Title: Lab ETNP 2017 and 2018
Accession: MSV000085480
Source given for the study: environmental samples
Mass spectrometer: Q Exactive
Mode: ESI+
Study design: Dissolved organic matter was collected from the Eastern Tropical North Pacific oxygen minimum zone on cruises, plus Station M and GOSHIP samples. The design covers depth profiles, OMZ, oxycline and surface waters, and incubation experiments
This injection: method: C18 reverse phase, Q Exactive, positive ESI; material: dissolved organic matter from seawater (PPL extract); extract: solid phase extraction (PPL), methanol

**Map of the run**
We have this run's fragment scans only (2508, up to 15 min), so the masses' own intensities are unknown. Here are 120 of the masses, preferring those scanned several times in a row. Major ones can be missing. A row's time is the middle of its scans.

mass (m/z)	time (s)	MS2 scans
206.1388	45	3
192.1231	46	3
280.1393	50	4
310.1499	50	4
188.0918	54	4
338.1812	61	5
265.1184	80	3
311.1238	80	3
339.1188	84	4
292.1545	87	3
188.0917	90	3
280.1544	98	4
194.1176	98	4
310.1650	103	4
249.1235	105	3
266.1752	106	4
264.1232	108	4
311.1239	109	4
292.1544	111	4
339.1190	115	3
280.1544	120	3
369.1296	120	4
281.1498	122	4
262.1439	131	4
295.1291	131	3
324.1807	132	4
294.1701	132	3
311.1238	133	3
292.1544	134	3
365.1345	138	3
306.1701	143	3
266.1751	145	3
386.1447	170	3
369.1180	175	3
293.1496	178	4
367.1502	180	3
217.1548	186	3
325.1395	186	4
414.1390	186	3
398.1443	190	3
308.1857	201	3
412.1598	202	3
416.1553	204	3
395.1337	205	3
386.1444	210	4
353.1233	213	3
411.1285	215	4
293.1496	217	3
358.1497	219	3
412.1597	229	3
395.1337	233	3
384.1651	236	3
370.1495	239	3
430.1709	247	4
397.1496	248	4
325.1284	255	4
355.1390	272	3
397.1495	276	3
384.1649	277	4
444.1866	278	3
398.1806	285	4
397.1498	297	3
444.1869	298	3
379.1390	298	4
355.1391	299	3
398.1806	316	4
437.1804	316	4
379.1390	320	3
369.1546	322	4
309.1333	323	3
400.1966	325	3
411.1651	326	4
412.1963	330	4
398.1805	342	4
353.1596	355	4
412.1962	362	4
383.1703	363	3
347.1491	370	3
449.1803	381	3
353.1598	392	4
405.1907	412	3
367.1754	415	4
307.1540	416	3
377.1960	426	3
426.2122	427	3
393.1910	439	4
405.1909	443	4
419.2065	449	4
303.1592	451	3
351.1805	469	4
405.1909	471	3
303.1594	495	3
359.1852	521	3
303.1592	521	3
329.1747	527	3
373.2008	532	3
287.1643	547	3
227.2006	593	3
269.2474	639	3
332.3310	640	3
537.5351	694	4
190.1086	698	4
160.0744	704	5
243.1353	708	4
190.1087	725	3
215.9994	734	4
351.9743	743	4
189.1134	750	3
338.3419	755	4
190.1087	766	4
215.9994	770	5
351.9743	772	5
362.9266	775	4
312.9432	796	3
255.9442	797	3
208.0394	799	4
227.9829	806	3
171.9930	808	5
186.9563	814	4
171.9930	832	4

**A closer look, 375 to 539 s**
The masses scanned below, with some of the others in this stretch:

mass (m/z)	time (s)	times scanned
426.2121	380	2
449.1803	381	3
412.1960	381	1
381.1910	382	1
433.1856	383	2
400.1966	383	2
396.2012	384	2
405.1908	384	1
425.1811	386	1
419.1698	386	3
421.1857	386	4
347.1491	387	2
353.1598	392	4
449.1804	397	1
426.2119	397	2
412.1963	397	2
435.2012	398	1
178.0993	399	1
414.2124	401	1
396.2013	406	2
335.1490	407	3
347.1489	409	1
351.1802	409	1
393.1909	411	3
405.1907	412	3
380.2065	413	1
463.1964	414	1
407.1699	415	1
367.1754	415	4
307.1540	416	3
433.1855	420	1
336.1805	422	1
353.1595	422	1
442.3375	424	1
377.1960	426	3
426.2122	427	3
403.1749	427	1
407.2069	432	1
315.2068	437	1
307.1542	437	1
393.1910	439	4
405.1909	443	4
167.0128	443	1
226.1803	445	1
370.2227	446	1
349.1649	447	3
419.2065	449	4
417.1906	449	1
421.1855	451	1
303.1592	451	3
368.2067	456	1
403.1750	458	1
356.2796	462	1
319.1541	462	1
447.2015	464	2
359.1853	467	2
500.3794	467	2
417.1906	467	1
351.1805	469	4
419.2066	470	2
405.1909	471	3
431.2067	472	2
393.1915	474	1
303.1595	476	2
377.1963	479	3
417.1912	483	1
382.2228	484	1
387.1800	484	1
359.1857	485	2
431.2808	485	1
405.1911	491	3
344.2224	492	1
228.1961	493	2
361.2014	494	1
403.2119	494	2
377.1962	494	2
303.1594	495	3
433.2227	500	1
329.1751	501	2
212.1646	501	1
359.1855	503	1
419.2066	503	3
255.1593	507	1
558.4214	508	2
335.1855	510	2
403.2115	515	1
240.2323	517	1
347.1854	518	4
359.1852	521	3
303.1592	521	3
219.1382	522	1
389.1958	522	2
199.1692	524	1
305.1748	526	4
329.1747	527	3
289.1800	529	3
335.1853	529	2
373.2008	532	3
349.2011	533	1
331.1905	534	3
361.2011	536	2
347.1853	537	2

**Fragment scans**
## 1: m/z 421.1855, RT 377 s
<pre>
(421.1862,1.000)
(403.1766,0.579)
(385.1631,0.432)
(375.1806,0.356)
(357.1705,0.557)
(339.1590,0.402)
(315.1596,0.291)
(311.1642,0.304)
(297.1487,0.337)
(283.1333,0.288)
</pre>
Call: Likely formula C22H28O8 ([M+H]+, ion C22H29O8+).
Peak formulas, by exact mass:
  m/z 421.1862 C22H29O8+ (precursor)
  m/z 403.1766 C22H27O7+ (H2O lost)
  m/z 375.1806 C21H27O6+ (CH2O2 lost)
  m/z 357.1705 C21H25O5+ (CH2O2 + H2O lost)
  m/z 339.1590 C21H23O4+
  m/z 315.1596 C19H23O4+
  m/z 311.1642 C20H23O3+
  m/z 297.1487 C19H21O3+
  m/z 283.1333 C18H19O3+
Ranked candidates for C22H28O8 [M+H]+:
  CC1CC12C(=O)C1=C(C(=O)C2O)C2(C)CCCC(C)(CC(=O)O)C2C(O)C1OC=O, p=0.10
  none of these, p=0.90

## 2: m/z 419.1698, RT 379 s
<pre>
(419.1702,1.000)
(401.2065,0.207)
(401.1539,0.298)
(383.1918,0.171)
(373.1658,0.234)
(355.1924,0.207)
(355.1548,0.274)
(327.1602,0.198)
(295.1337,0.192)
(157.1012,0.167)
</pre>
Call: Best ion formula, uncertain: C22H27O8+.
Peak formulas, by exact mass:
  m/z 419.1702 C22H27O8+ (precursor)
  m/z 373.1658 C21H25O6+ (CH2O2 lost)
  m/z 355.1548 C21H23O5+ (CH2O2 + H2O lost)
  m/z 327.1602 C20H23O4+ (C2H4O4 lost)
  m/z 295.1337 C19H19O3+
  m/z 157.1012 C12H13+

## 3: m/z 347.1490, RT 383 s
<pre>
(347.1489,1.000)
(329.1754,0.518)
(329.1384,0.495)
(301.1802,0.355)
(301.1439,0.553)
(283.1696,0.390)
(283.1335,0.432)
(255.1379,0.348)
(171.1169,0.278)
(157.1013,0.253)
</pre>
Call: Likely formula C19H22O6 ([M+H]+, ion C19H23O6+).
Peak formulas, by exact mass:
  m/z 347.1489 C19H23O6+ (precursor)
  m/z 329.1384 C19H21O5+ (H2O lost)
  m/z 301.1439 C18H21O4+ (CH2O2 lost)
  m/z 283.1335 C18H19O3+ (CH2O2 + H2O lost)
  m/z 255.1379 C17H19O2+ (C2H4O4 lost)
  m/z 171.1169 C13H15+
  m/z 157.1013 C12H13+
Ranked candidates for C19H22O6 [M+H]+:
  Gibberellic acid, C=C1CC23CC1(O)CCC2C12C=CC(O)C(C)(C(=O)O1)C2C3C(=O)O, p=0.17
  Ponalactone A, CC(C)C1OC(=O)C=C2C1=CC1OC(=O)C3(C)C(O)C4OC4C2(C)C13, p=0.06
  none of these, p=0.77

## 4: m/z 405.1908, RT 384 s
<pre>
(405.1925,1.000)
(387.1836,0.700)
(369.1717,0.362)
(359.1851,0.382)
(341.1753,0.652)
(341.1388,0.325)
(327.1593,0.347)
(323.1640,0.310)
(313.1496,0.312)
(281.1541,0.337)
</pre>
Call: Likely formula C22H28O7 ([M+H]+, ion C22H29O7+).
Peak formulas, by exact mass:
  m/z 405.1925 C22H29O7+ (precursor)
  m/z 359.1851 C21H27O5+ (CH2O2 lost)
  m/z 341.1753 C21H25O4+ (CH2O2 + H2O lost)
  m/z 341.1388 C20H21O5+
  m/z 327.1593 C20H23O4+ (C2H6O3 lost)
  m/z 323.1640 C21H23O3+
  m/z 281.1541 C19H21O2+

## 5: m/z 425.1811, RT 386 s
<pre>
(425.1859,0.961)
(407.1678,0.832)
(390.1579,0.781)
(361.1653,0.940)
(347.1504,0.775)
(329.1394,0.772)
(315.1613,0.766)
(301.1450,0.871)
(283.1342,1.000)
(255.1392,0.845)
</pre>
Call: Likely formula C21H28O9 ([M+H]+, ion C21H29O9+).
Peak formulas, by exact mass:
  m/z 425.1859 C21H29O9+ (precursor)
  m/z 361.1653 C20H25O6+ (CH2O2 + H2O lost)
  m/z 329.1394 C19H21O5+

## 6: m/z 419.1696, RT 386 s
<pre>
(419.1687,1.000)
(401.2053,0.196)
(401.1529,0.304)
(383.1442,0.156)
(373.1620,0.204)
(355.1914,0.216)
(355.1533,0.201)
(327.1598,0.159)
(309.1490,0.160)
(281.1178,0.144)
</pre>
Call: Composition C22H27O8+; not identified further.
Peak formulas, by exact mass:
  m/z 419.1687 C22H27O8+ (precursor)
  m/z 355.1533 C21H23O5+ (CH2O2 + H2O lost)
  m/z 327.1598 C20H23O4+ (C2H4O4 lost)
  m/z 309.1490 C20H21O3+
  m/z 281.1178 C18H17O3+

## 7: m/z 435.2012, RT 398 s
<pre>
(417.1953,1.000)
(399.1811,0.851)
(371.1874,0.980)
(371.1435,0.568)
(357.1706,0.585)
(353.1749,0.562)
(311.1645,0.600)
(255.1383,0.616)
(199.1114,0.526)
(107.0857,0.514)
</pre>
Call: Likely formula C23H30O8 ([M+H]+, ion C23H31O8+).
Peak formulas, by exact mass:
  m/z 399.1811 C23H27O6+ (2 H2O lost)
  m/z 357.1706 C21H25O5+ (C2H6O3 lost)
  m/z 353.1749 C22H25O4+
  m/z 311.1645 C20H23O3+
  m/z 255.1383 C17H19O2+
  m/z 199.1114 C14H15O+
  m/z 107.0857 C8H11+

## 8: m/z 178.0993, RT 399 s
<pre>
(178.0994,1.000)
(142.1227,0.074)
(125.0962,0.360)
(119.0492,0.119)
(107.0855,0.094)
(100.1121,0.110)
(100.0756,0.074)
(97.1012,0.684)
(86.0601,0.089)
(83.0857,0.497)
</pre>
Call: Tentatively 8-chlorooctanamide, NC(=O)CCCCCCCCl (C8H16ClNO, [M+H]+). Likely class: Fatty Acyls.
Peak formulas, by exact mass:
  m/z 178.0994 C8H17ClNO+ (precursor)
  m/z 142.1227 C8H16NO+ (HCl lost)
  m/z 100.1121 C6H14N+ (C2H3ClO lost)
  m/z 100.0756 C5H10NO+ (C3H7Cl lost)
  m/z 97.1012 C7H13+ (CH4ClNO lost)
  m/z 86.0601 C4H8NO+ (C4H9Cl lost)
  m/z 83.0857 C6H11+ (C2H6ClNO lost)
Ranked candidates for C8H16ClNO [M+H]+:
  8-chlorooctanamide, NC(=O)CCCCCCCCl, p=0.64
  none of these, p=0.36

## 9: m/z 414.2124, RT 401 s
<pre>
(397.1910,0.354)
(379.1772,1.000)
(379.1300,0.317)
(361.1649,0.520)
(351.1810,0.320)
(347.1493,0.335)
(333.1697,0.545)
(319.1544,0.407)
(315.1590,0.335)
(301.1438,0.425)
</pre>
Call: Likely formula C20H28O8 ([M+NH4]+, ion C20H32NO8+).
Peak formulas, by exact mass:
  m/z 361.1649 C20H25O6+ (2 H2O + NH3 lost)
  m/z 351.1810 C19H27O6+ (CH5NO2 lost)
  m/z 347.1493 C19H23O6+
  m/z 333.1697 C19H25O5+
  m/z 319.1544 C18H23O5+
  m/z 315.1590 C19H23O4+
  m/z 301.1438 C18H21O4+

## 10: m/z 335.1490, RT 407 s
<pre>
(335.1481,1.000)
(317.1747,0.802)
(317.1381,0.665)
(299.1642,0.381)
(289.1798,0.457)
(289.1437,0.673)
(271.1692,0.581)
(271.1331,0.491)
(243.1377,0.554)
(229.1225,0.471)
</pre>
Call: Likely formula C18H22O6 ([M+H]+, ion C18H23O6+).
Peak formulas, by exact mass:
  m/z 335.1481 C18H23O6+ (precursor)
  m/z 317.1381 C18H21O5+ (H2O lost)
  m/z 289.1437 C17H21O4+ (CH2O2 lost)
  m/z 271.1331 C17H19O3+ (CH2O2 + H2O lost)
  m/z 243.1377 C16H19O2+ (C2H4O4 lost)
  m/z 229.1225 C15H17O2+

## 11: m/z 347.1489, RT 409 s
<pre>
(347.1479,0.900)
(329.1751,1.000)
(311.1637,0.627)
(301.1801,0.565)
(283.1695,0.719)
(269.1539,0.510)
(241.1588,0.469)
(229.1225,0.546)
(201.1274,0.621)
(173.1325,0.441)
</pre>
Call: Likely formula C19H22O6 ([M+H]+, ion C19H23O6+).
Peak formulas, by exact mass:
  m/z 347.1479 C19H23O6+ (precursor)
  m/z 269.1539 C18H21O2+ (CH2O4 lost)
  m/z 241.1588 C17H21O+
  m/z 229.1225 C15H17O2+
  m/z 201.1274 C14H17O+
  m/z 173.1325 C13H17+

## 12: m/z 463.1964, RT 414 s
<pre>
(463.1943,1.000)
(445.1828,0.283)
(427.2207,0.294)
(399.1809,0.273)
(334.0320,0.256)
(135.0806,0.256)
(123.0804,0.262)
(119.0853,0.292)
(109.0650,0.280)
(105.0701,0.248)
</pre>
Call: Best ion formula, uncertain: C24H31O9+.
Peak formulas, by exact mass:
  m/z 463.1943 C24H31O9+ (precursor)
  m/z 399.1809 C23H27O6+ (CH2O2 + H2O lost)
  m/z 135.0806 C9H11O+
  m/z 123.0804 C8H11O+
  m/z 119.0853 C9H11+
  m/z 109.0650 C7H9O+
  m/z 105.0701 C8H9+

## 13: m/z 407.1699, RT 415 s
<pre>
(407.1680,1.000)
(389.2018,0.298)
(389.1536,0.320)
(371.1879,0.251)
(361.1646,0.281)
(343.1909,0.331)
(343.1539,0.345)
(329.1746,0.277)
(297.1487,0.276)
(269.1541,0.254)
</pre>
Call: Likely formula C21H26O8 ([M+H]+, ion C21H27O8+).
Peak formulas, by exact mass:
  m/z 407.1680 C21H27O8+ (precursor)
  m/z 361.1646 C20H25O6+ (CH2O2 lost)
  m/z 343.1539 C20H23O5+ (CH2O2 + H2O lost)
  m/z 329.1746 C20H25O4+ (CH2O4 lost)
  m/z 297.1487 C19H21O3+
  m/z 269.1541 C18H21O2+

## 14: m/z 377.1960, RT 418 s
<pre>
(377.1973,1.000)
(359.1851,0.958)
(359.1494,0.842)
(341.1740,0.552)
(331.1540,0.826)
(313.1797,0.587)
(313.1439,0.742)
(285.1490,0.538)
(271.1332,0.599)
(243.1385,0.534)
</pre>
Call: Likely formula C21H28O6 ([M+H]+, ion C21H29O6+).
Peak formulas, by exact mass:
  m/z 377.1973 C21H29O6+ (precursor)
  m/z 359.1851 C21H27O5+ (H2O lost)
  m/z 341.1740 C21H25O4+ (2 H2O lost)
  m/z 331.1540 C19H23O5+ (C2H6O lost)
  m/z 313.1797 C20H25O3+ (CH2O2 + H2O lost)
  m/z 313.1439 C19H21O4+
  m/z 285.1490 C18H21O3+ (C3H8O3 lost)
  m/z 271.1332 C17H19O3+
  m/z 243.1385 C16H19O2+

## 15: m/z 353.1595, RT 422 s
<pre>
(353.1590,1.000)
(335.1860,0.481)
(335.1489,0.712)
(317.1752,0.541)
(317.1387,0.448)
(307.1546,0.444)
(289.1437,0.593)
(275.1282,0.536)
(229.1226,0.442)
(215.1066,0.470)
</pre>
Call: Likely formula C18H24O7 ([M+H]+, ion C18H25O7+).
Peak formulas, by exact mass:
  m/z 353.1590 C18H25O7+ (precursor)
  m/z 335.1489 C18H23O6+ (H2O lost)
  m/z 317.1387 C18H21O5+ (2 H2O lost)
  m/z 307.1546 C17H23O5+ (CH2O2 lost)
  m/z 289.1437 C17H21O4+ (CH2O2 + H2O lost)
  m/z 275.1282 C16H19O4+ (C2H6O3 lost)
  m/z 229.1226 C15H17O2+
  m/z 215.1066 C14H15O2+

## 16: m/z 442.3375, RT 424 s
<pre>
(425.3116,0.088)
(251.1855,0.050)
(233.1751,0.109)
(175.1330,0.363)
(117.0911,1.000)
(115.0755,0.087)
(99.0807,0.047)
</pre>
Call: [M+NH4]+ of C21H44O8, probably PPG (7), CC(O)COC(C)COC(C)COC(C)COC(C)COC(C)COC(C)CO. Likely class: Organooxygen compounds.
Peak formulas, by exact mass:
  m/z 425.3116 C21H45O8+ (NH3 lost)
  m/z 251.1855 C12H27O5+
  m/z 233.1751 C12H25O4+
  m/z 175.1330 C9H19O3+
  m/z 117.0911 C6H13O2+
  m/z 115.0755 C6H11O2+
  m/z 99.0807 C6H11O+
Ranked candidates for C21H44O8 [M+NH4]+:
  PPG (7), CC(O)COC(C)COC(C)COC(C)COC(C)COC(C)COC(C)CO, p=0.73
  CC(O)COCC(C)OCC(C)OCC(C)OCC(C)OCC(C)OCC(C)O, p=0.04
  none of these, p=0.23

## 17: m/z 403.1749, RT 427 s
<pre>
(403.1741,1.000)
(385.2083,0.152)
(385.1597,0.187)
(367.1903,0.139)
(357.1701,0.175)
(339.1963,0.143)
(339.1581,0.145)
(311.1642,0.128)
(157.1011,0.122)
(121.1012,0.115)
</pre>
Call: Best ion formula, uncertain: C22H27O7+. A better scan would help confirm this.
Peak formulas, by exact mass:
  m/z 403.1741 C22H27O7+ (precursor)
  m/z 357.1701 C21H25O5+ (CH2O2 lost)
  m/z 311.1642 C20H23O3+ (C2H4O4 lost)
  m/z 157.1011 C12H13+
  m/z 121.1012 C9H13+

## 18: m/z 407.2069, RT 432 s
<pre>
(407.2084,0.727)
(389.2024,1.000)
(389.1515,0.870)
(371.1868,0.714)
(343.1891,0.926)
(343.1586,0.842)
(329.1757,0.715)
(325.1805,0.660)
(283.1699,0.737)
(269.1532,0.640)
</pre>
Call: Likely formula C22H30O7 ([M+H]+, ion C22H31O7+).
Peak formulas, by exact mass:
  m/z 407.2084 C22H31O7+ (precursor)
  m/z 371.1868 C22H27O5+ (2 H2O lost)
  m/z 329.1757 C20H25O4+ (C2H6O3 lost)
  m/z 325.1805 C21H25O3+
  m/z 283.1699 C19H23O2+
  m/z 269.1532 C18H21O2+

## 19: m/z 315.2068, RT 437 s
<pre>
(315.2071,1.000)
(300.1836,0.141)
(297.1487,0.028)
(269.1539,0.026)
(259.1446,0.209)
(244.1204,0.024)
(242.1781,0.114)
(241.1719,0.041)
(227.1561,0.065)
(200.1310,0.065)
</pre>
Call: Best ion formula, uncertain: C19H27N2O2+.
Peak formulas, by exact mass:
  m/z 315.2071 C19H27N2O2+ (precursor)
  m/z 300.1836 C18H24N2O2+•
  m/z 269.1539 C18H21O2+ (CH6N2 lost)
  m/z 259.1446 C15H19N2O2+ (C4H8 lost)
  m/z 244.1204 C14H16N2O2+•
  m/z 242.1781 C16H22N2+•
  m/z 200.1310 C13H16N2+•

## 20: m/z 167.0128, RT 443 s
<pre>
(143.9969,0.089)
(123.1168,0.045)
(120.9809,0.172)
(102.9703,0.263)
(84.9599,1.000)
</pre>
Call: Reads as inorganic or metal-containing ion.

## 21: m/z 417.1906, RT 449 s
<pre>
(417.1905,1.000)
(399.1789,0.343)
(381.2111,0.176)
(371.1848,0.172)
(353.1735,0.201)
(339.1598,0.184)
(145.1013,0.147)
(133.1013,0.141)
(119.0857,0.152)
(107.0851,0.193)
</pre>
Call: Likely formula C23H28O7 ([M+H]+, ion C23H29O7+).
Peak formulas, by exact mass:
  m/z 417.1905 C23H29O7+ (precursor)
  m/z 371.1848 C22H27O5+ (CH2O2 lost)
  m/z 339.1598 C21H23O4+ (C2H6O3 lost)
  m/z 145.1013 C11H13+
  m/z 133.1013 C10H13+
  m/z 119.0857 C9H11+
  m/z 107.0851 C8H11+

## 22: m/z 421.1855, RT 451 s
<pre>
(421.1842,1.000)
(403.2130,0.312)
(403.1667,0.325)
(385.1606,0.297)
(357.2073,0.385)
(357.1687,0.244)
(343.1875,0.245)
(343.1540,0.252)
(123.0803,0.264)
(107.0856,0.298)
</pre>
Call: Likely formula C22H28O8 ([M+H]+, ion C22H29O8+).
Peak formulas, by exact mass:
  m/z 421.1842 C22H29O8+ (precursor)
  m/z 343.1540 C20H23O5+ (C2H6O3 lost)
  m/z 123.0803 C8H11O+
  m/z 107.0856 C8H11+

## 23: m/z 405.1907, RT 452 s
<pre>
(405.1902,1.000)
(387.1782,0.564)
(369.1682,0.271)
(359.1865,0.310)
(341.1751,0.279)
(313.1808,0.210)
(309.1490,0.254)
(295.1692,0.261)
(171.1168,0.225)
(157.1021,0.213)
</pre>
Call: Likely formula C22H28O7 ([M+H]+, ion C22H29O7+).
Peak formulas, by exact mass:
  m/z 405.1902 C22H29O7+ (precursor)
  m/z 359.1865 C21H27O5+ (CH2O2 lost)
  m/z 341.1751 C21H25O4+ (CH2O2 + H2O lost)
  m/z 313.1808 C20H25O3+ (C2H4O4 lost)
  m/z 309.1490 C20H21O3+
  m/z 295.1692 C20H23O2+
  m/z 171.1168 C13H15+
  m/z 157.1021 C12H13+

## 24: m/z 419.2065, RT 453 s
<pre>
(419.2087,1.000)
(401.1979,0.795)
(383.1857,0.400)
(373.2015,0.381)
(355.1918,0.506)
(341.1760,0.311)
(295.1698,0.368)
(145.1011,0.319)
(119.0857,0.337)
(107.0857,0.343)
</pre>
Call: Composition C23H31O7+; not identified further.
Peak formulas, by exact mass:
  m/z 419.2087 C23H31O7+ (precursor)
  m/z 383.1857 C23H27O5+ (2 H2O lost)
  m/z 373.2015 C22H29O5+ (CH2O2 lost)
  m/z 355.1918 C22H27O4+ (CH2O2 + H2O lost)
  m/z 341.1760 C21H25O4+ (C2H6O3 lost)
  m/z 295.1698 C20H23O2+
  m/z 145.1011 C11H13+
  m/z 119.0857 C9H11+
  m/z 107.0857 C8H11+

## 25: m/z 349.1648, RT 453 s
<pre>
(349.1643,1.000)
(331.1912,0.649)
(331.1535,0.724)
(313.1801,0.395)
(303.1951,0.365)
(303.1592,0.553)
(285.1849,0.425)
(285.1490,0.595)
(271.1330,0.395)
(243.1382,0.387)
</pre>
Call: Likely formula C19H24O6 ([M+H]+, ion C19H25O6+).
Peak formulas, by exact mass:
  m/z 349.1643 C19H25O6+ (precursor)
  m/z 331.1535 C19H23O5+ (H2O lost)
  m/z 303.1592 C18H23O4+ (CH2O2 lost)
  m/z 285.1490 C18H21O3+ (CH2O2 + H2O lost)
  m/z 271.1330 C17H19O3+ (C2H6O3 lost)
  m/z 243.1382 C16H19O2+

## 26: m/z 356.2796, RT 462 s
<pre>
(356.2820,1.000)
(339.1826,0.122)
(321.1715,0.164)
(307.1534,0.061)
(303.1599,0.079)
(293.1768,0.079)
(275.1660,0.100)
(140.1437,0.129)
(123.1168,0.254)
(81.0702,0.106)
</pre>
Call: Small ions: 140.1437 C9H18N+, 123.1168 C9H15+, 81.0702 C6H9+. No confident formula. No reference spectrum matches.

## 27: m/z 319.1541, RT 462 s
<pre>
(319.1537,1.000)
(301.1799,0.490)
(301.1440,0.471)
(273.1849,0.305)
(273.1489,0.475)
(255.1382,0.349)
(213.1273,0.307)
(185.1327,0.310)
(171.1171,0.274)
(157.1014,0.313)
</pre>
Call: Composition C18H23O5+; not identified further.
Peak formulas, by exact mass:
  m/z 319.1537 C18H23O5+ (precursor)
  m/z 301.1440 C18H21O4+ (H2O lost)
  m/z 273.1489 C17H21O3+ (CH2O2 lost)
  m/z 255.1382 C17H19O2+ (CH2O2 + H2O lost)
  m/z 213.1273 C15H17O+
  m/z 185.1327 C14H17+
  m/z 171.1171 C13H15+
  m/z 157.1014 C12H13+

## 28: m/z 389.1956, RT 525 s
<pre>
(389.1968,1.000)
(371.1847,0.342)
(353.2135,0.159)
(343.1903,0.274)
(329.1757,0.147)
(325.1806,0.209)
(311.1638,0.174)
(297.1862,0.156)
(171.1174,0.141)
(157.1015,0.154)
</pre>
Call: Composition C22H29O6+; not identified further.
Peak formulas, by exact mass:
  m/z 389.1968 C22H29O6+ (precursor)
  m/z 371.1847 C22H27O5+ (H2O lost)
  m/z 343.1903 C21H27O4+ (CH2O2 lost)
  m/z 329.1757 C20H25O4+ (C2H4O2 lost)
  m/z 325.1806 C21H25O3+ (CH2O2 + H2O lost)
  m/z 311.1638 C20H23O3+ (C2H6O3 lost)
  m/z 171.1174 C13H15+
  m/z 157.1015 C12H13+

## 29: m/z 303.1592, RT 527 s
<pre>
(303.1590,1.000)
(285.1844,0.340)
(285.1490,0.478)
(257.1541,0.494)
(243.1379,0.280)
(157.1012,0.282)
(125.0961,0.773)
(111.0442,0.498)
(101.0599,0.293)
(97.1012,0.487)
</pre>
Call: Composition C18H23O4+; not identified further.
Peak formulas, by exact mass:
  m/z 303.1590 C18H23O4+ (precursor)
  m/z 285.1490 C18H21O3+ (H2O lost)
  m/z 257.1541 C17H21O2+ (CH2O2 lost)
  m/z 243.1379 C16H19O2+ (C2H4O2 lost)
  m/z 157.1012 C12H13+
  m/z 125.0961 C8H13O+
  m/z 111.0442 C6H7O2+
  m/z 101.0599 C5H9O2+
  m/z 97.1012 C7H13+

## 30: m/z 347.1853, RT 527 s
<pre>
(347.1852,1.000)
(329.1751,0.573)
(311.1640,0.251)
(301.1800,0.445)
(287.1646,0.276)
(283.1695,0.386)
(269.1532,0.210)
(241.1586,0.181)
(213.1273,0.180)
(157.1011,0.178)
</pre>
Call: Composition C20H27O5+; not identified further.
Peak formulas, by exact mass:
  m/z 347.1852 C20H27O5+ (precursor)
  m/z 329.1751 C20H25O4+ (H2O lost)
  m/z 311.1640 C20H23O3+ (2 H2O lost)
  m/z 301.1800 C19H25O3+ (CH2O2 lost)
  m/z 287.1646 C18H23O3+ (C2H4O2 lost)
  m/z 283.1695 C19H23O2+ (CH2O2 + H2O lost)
  m/z 269.1532 C18H21O2+ (C2H6O3 lost)
  m/z 241.1586 C17H21O+
  m/z 213.1273 C15H17O+
  m/z 157.1011 C12H13+

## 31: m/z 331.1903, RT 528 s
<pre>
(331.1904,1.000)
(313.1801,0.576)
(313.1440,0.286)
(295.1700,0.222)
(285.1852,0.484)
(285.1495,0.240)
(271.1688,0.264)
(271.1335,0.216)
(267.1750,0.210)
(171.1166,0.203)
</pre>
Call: Composition C20H27O4+; not identified further.
Peak formulas, by exact mass:
  m/z 331.1904 C20H27O4+ (precursor)
  m/z 313.1801 C20H25O3+ (H2O lost)
  m/z 295.1700 C20H23O2+ (2 H2O lost)
  m/z 285.1852 C19H25O2+ (CH2O2 lost)
  m/z 285.1495 C18H21O3+ (C2H6O lost)
  m/z 271.1688 C18H23O2+ (C2H4O2 lost)
  m/z 271.1335 C17H19O3+ (C3H8O lost)
  m/z 267.1750 C19H23O+ (CH2O2 + H2O lost)
  m/z 171.1166 C13H15+

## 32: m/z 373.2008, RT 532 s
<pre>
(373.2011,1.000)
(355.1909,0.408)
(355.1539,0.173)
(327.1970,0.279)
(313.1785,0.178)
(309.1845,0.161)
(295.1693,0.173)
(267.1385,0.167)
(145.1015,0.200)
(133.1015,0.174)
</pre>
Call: Composition C22H29O5+; not identified further.
Peak formulas, by exact mass:
  m/z 373.2011 C22H29O5+ (precursor)
  m/z 355.1909 C22H27O4+ (H2O lost)
  m/z 309.1845 C21H25O2+ (CH2O2 + H2O lost)
  m/z 295.1693 C20H23O2+ (C2H6O3 lost)
  m/z 267.1385 C18H19O2+
  m/z 145.1015 C11H13+
  m/z 133.1015 C10H13+

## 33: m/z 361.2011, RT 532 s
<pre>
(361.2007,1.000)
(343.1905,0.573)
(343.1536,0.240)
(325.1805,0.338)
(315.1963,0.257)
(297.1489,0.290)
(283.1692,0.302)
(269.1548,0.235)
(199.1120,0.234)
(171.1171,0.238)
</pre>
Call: Composition C21H29O5+; not identified further.
Peak formulas, by exact mass:
  m/z 361.2007 C21H29O5+ (precursor)
  m/z 343.1905 C21H27O4+ (H2O lost)
  m/z 325.1805 C21H25O3+ (2 H2O lost)
  m/z 315.1963 C20H27O3+ (CH2O2 lost)
  m/z 297.1489 C19H21O3+
  m/z 283.1692 C19H23O2+ (C2H6O3 lost)
  m/z 269.1548 C18H21O2+ (C3H8O3 lost)
  m/z 199.1120 C14H15O+
  m/z 171.1171 C13H15+

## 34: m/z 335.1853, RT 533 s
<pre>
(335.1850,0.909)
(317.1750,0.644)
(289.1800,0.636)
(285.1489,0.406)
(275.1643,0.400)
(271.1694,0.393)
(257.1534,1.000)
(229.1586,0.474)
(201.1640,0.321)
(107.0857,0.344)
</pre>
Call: Composition C19H27O5+; not identified further.
Peak formulas, by exact mass:
  m/z 335.1850 C19H27O5+ (precursor)
  m/z 317.1750 C19H25O4+ (H2O lost)
  m/z 289.1800 C18H25O3+ (CH2O2 lost)
  m/z 285.1489 C18H21O3+
  m/z 275.1643 C17H23O3+ (C2H4O2 lost)
  m/z 271.1694 C18H23O2+ (CH2O2 + H2O lost)
  m/z 257.1534 C17H21O2+ (C2H6O3 lost)
  m/z 229.1586 C16H21O+
  m/z 201.1640 C15H21+
  m/z 107.0857 C8H11+

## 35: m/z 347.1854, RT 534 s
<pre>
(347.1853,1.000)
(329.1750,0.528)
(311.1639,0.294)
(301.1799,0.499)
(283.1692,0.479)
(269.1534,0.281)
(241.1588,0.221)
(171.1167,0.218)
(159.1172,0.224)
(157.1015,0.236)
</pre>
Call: Composition C20H27O5+; not identified further.
Peak formulas, by exact mass:
  m/z 347.1853 C20H27O5+ (precursor)
  m/z 329.1750 C20H25O4+ (H2O lost)
  m/z 311.1639 C20H23O3+ (2 H2O lost)
  m/z 301.1799 C19H25O3+ (CH2O2 lost)
  m/z 283.1692 C19H23O2+ (CH2O2 + H2O lost)
  m/z 269.1534 C18H21O2+ (C2H6O3 lost)
  m/z 241.1588 C17H21O+
  m/z 171.1167 C13H15+
  m/z 159.1172 C12H15+
  m/z 157.1015 C12H13+

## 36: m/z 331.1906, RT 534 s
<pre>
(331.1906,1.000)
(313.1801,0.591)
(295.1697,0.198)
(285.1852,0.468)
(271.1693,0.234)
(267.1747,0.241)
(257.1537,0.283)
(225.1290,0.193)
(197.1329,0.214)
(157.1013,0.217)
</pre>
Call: Composition C20H27O4+; not identified further.
Peak formulas, by exact mass:
  m/z 331.1906 C20H27O4+ (precursor)
  m/z 313.1801 C20H25O3+ (H2O lost)
  m/z 295.1697 C20H23O2+ (2 H2O lost)
  m/z 285.1852 C19H25O2+ (CH2O2 lost)
  m/z 271.1693 C18H23O2+ (C2H4O2 lost)
  m/z 267.1747 C19H23O+ (CH2O2 + H2O lost)
  m/z 257.1537 C17H21O2+ (C3H6O2 lost)
  m/z 197.1329 C15H17+
  m/z 157.1013 C12H13+

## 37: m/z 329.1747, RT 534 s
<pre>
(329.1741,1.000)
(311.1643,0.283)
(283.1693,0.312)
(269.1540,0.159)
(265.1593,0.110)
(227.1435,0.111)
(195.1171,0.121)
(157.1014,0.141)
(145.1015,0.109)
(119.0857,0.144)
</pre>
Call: Composition C20H25O4+; not identified further.
Peak formulas, by exact mass:
  m/z 329.1741 C20H25O4+ (precursor)
  m/z 311.1643 C20H23O3+ (H2O lost)
  m/z 283.1693 C19H23O2+ (CH2O2 lost)
  m/z 269.1540 C18H21O2+ (C2H4O2 lost)
  m/z 265.1593 C19H21O+ (CH2O2 + H2O lost)
  m/z 227.1435 C16H19O+
  m/z 195.1171 C15H15+
  m/z 157.1014 C12H13+
  m/z 145.1015 C11H13+
  m/z 119.0857 C9H11+

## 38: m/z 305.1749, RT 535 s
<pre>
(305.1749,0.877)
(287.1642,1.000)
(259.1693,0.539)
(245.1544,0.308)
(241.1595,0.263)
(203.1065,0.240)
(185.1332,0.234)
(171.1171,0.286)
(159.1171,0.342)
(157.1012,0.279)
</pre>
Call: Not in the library, but it fragments like parthenolide (C=C1C(=O)OC2C1CCC(C)=CCCC1(C)OC21) offset by +56.0262 = +C3H4O. That gives C18H24O4 ([M+H]+). The formula is firmer than the structure.
Peak formulas, by exact mass:
  m/z 305.1749 C18H25O4+ (precursor)
  m/z 287.1642 C18H23O3+ (H2O lost)
  m/z 259.1693 C17H23O2+ (CH2O2 lost)
  m/z 245.1544 C16H21O2+ (C2H4O2 lost)
  m/z 241.1595 C17H21O+ (CH2O2 + H2O lost)
  m/z 203.1065 C13H15O2+
  m/z 185.1332 C14H17+
  m/z 171.1171 C13H15+
  m/z 159.1171 C12H15+
  m/z 157.1012 C12H13+

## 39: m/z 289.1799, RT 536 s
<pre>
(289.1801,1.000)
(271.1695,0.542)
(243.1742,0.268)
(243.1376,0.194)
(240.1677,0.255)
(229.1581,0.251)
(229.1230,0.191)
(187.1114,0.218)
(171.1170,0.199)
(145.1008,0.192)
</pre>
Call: Composition C18H25O3+; not identified further.
Peak formulas, by exact mass:
  m/z 289.1801 C18H25O3+ (precursor)
  m/z 271.1695 C18H23O2+ (H2O lost)
  m/z 243.1742 C17H23O+ (CH2O2 lost)
  m/z 243.1376 C16H19O2+ (C2H6O lost)
  m/z 229.1581 C16H21O+ (C2H4O2 lost)
  m/z 229.1230 C15H17O2+ (C3H8O lost)
  m/z 187.1114 C13H15O+
  m/z 171.1170 C13H15+
  m/z 145.1008 C11H13+

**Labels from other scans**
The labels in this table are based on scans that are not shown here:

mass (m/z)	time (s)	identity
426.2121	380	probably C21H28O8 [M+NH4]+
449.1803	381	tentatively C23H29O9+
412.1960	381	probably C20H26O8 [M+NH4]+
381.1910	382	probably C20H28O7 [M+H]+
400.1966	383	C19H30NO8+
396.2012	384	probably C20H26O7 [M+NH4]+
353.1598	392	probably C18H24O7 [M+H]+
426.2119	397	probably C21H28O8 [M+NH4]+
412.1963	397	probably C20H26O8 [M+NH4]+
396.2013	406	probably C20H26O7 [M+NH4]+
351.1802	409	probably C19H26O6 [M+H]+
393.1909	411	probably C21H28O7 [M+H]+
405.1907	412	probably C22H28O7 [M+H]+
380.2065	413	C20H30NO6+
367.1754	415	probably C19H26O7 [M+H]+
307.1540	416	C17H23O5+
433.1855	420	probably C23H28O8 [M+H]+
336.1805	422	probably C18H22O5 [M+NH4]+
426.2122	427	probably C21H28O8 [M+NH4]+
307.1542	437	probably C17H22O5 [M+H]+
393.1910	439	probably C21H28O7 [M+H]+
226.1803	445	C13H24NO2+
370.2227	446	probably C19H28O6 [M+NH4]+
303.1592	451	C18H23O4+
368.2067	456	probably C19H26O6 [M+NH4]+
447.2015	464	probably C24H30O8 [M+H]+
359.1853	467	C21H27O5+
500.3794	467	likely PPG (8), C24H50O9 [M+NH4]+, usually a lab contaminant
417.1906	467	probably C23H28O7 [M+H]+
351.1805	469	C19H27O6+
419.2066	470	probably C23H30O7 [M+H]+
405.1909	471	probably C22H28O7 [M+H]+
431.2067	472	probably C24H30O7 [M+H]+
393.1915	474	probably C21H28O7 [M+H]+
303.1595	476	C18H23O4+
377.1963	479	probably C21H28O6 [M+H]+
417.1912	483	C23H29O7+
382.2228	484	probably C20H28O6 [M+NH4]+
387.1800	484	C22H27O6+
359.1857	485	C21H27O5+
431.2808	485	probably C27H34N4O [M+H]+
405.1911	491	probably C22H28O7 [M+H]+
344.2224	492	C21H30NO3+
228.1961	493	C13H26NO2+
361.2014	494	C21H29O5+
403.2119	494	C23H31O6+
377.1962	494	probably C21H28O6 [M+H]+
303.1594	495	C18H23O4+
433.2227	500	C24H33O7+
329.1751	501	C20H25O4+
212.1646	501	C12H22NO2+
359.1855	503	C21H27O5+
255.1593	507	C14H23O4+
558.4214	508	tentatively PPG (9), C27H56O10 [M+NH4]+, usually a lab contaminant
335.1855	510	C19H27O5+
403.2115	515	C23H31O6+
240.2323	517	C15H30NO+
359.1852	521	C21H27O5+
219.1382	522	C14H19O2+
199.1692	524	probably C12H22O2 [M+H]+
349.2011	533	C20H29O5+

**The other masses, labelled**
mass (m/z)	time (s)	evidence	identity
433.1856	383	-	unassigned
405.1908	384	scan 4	probably C22H28O7 [M+H]+
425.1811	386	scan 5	probably C21H28O9 [M+H]+
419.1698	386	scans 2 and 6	tentatively C22H27O8+
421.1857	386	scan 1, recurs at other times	probably C22H28O8 [M+H]+ (perhaps background, or a peak's tail)
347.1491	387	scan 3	probably C19H22O6 [M+H]+
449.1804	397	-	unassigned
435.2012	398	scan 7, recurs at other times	probably C23H30O8 [M+H]+ (perhaps background, or a peak's tail)
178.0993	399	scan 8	tentatively 8-chlorooctanamide, C8H16ClNO [M+H]+
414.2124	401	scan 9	probably C20H28O8 [M+NH4]+
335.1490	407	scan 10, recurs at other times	probably C18H22O6 [M+H]+ (perhaps background, or a peak's tail)
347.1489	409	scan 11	probably C19H22O6 [M+H]+
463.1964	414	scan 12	tentatively C24H31O9+
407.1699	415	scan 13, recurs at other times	probably C21H26O8 [M+H]+ (perhaps background, or a peak's tail)
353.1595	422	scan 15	probably C18H24O7 [M+H]+
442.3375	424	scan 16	likely PPG (7), C21H44O8 [M+NH4]+, usually a lab contaminant
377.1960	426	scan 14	probably C21H28O6 [M+H]+
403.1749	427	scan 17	tentatively C22H27O7+
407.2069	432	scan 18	probably C22H30O7 [M+H]+
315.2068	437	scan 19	tentatively C19H27N2O2+
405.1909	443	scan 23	probably C22H28O7 [M+H]+
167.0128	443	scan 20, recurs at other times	probably an inorganic or metal-containing ion (perhaps background, or a peak's tail)
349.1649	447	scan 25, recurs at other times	probably C19H24O6 [M+H]+ (perhaps background, or a peak's tail)
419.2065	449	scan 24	C23H31O7+
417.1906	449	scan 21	probably C23H28O7 [M+H]+
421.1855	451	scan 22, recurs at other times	probably C22H28O8 [M+H]+ (perhaps background, or a peak's tail)
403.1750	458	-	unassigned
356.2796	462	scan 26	unassigned
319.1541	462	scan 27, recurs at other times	C18H23O5+ (perhaps background, or a peak's tail)
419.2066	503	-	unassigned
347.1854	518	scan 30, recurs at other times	C20H27O5+ (perhaps background, or a peak's tail)
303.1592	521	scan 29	C18H23O4+
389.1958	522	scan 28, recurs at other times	C22H29O6+ (perhaps background, or a peak's tail)
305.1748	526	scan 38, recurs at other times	probably C18H24O4 [M+H]+ (perhaps background, or a peak's tail)
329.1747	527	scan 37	C20H25O4+
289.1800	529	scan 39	C18H25O3+
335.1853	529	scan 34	C19H27O5+
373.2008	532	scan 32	C22H29O5+
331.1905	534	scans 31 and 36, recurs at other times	C20H27O4+ (perhaps background, or a peak's tail)
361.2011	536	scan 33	C21H29O5+
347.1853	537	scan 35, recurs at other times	C20H27O5+ (perhaps background, or a peak's tail)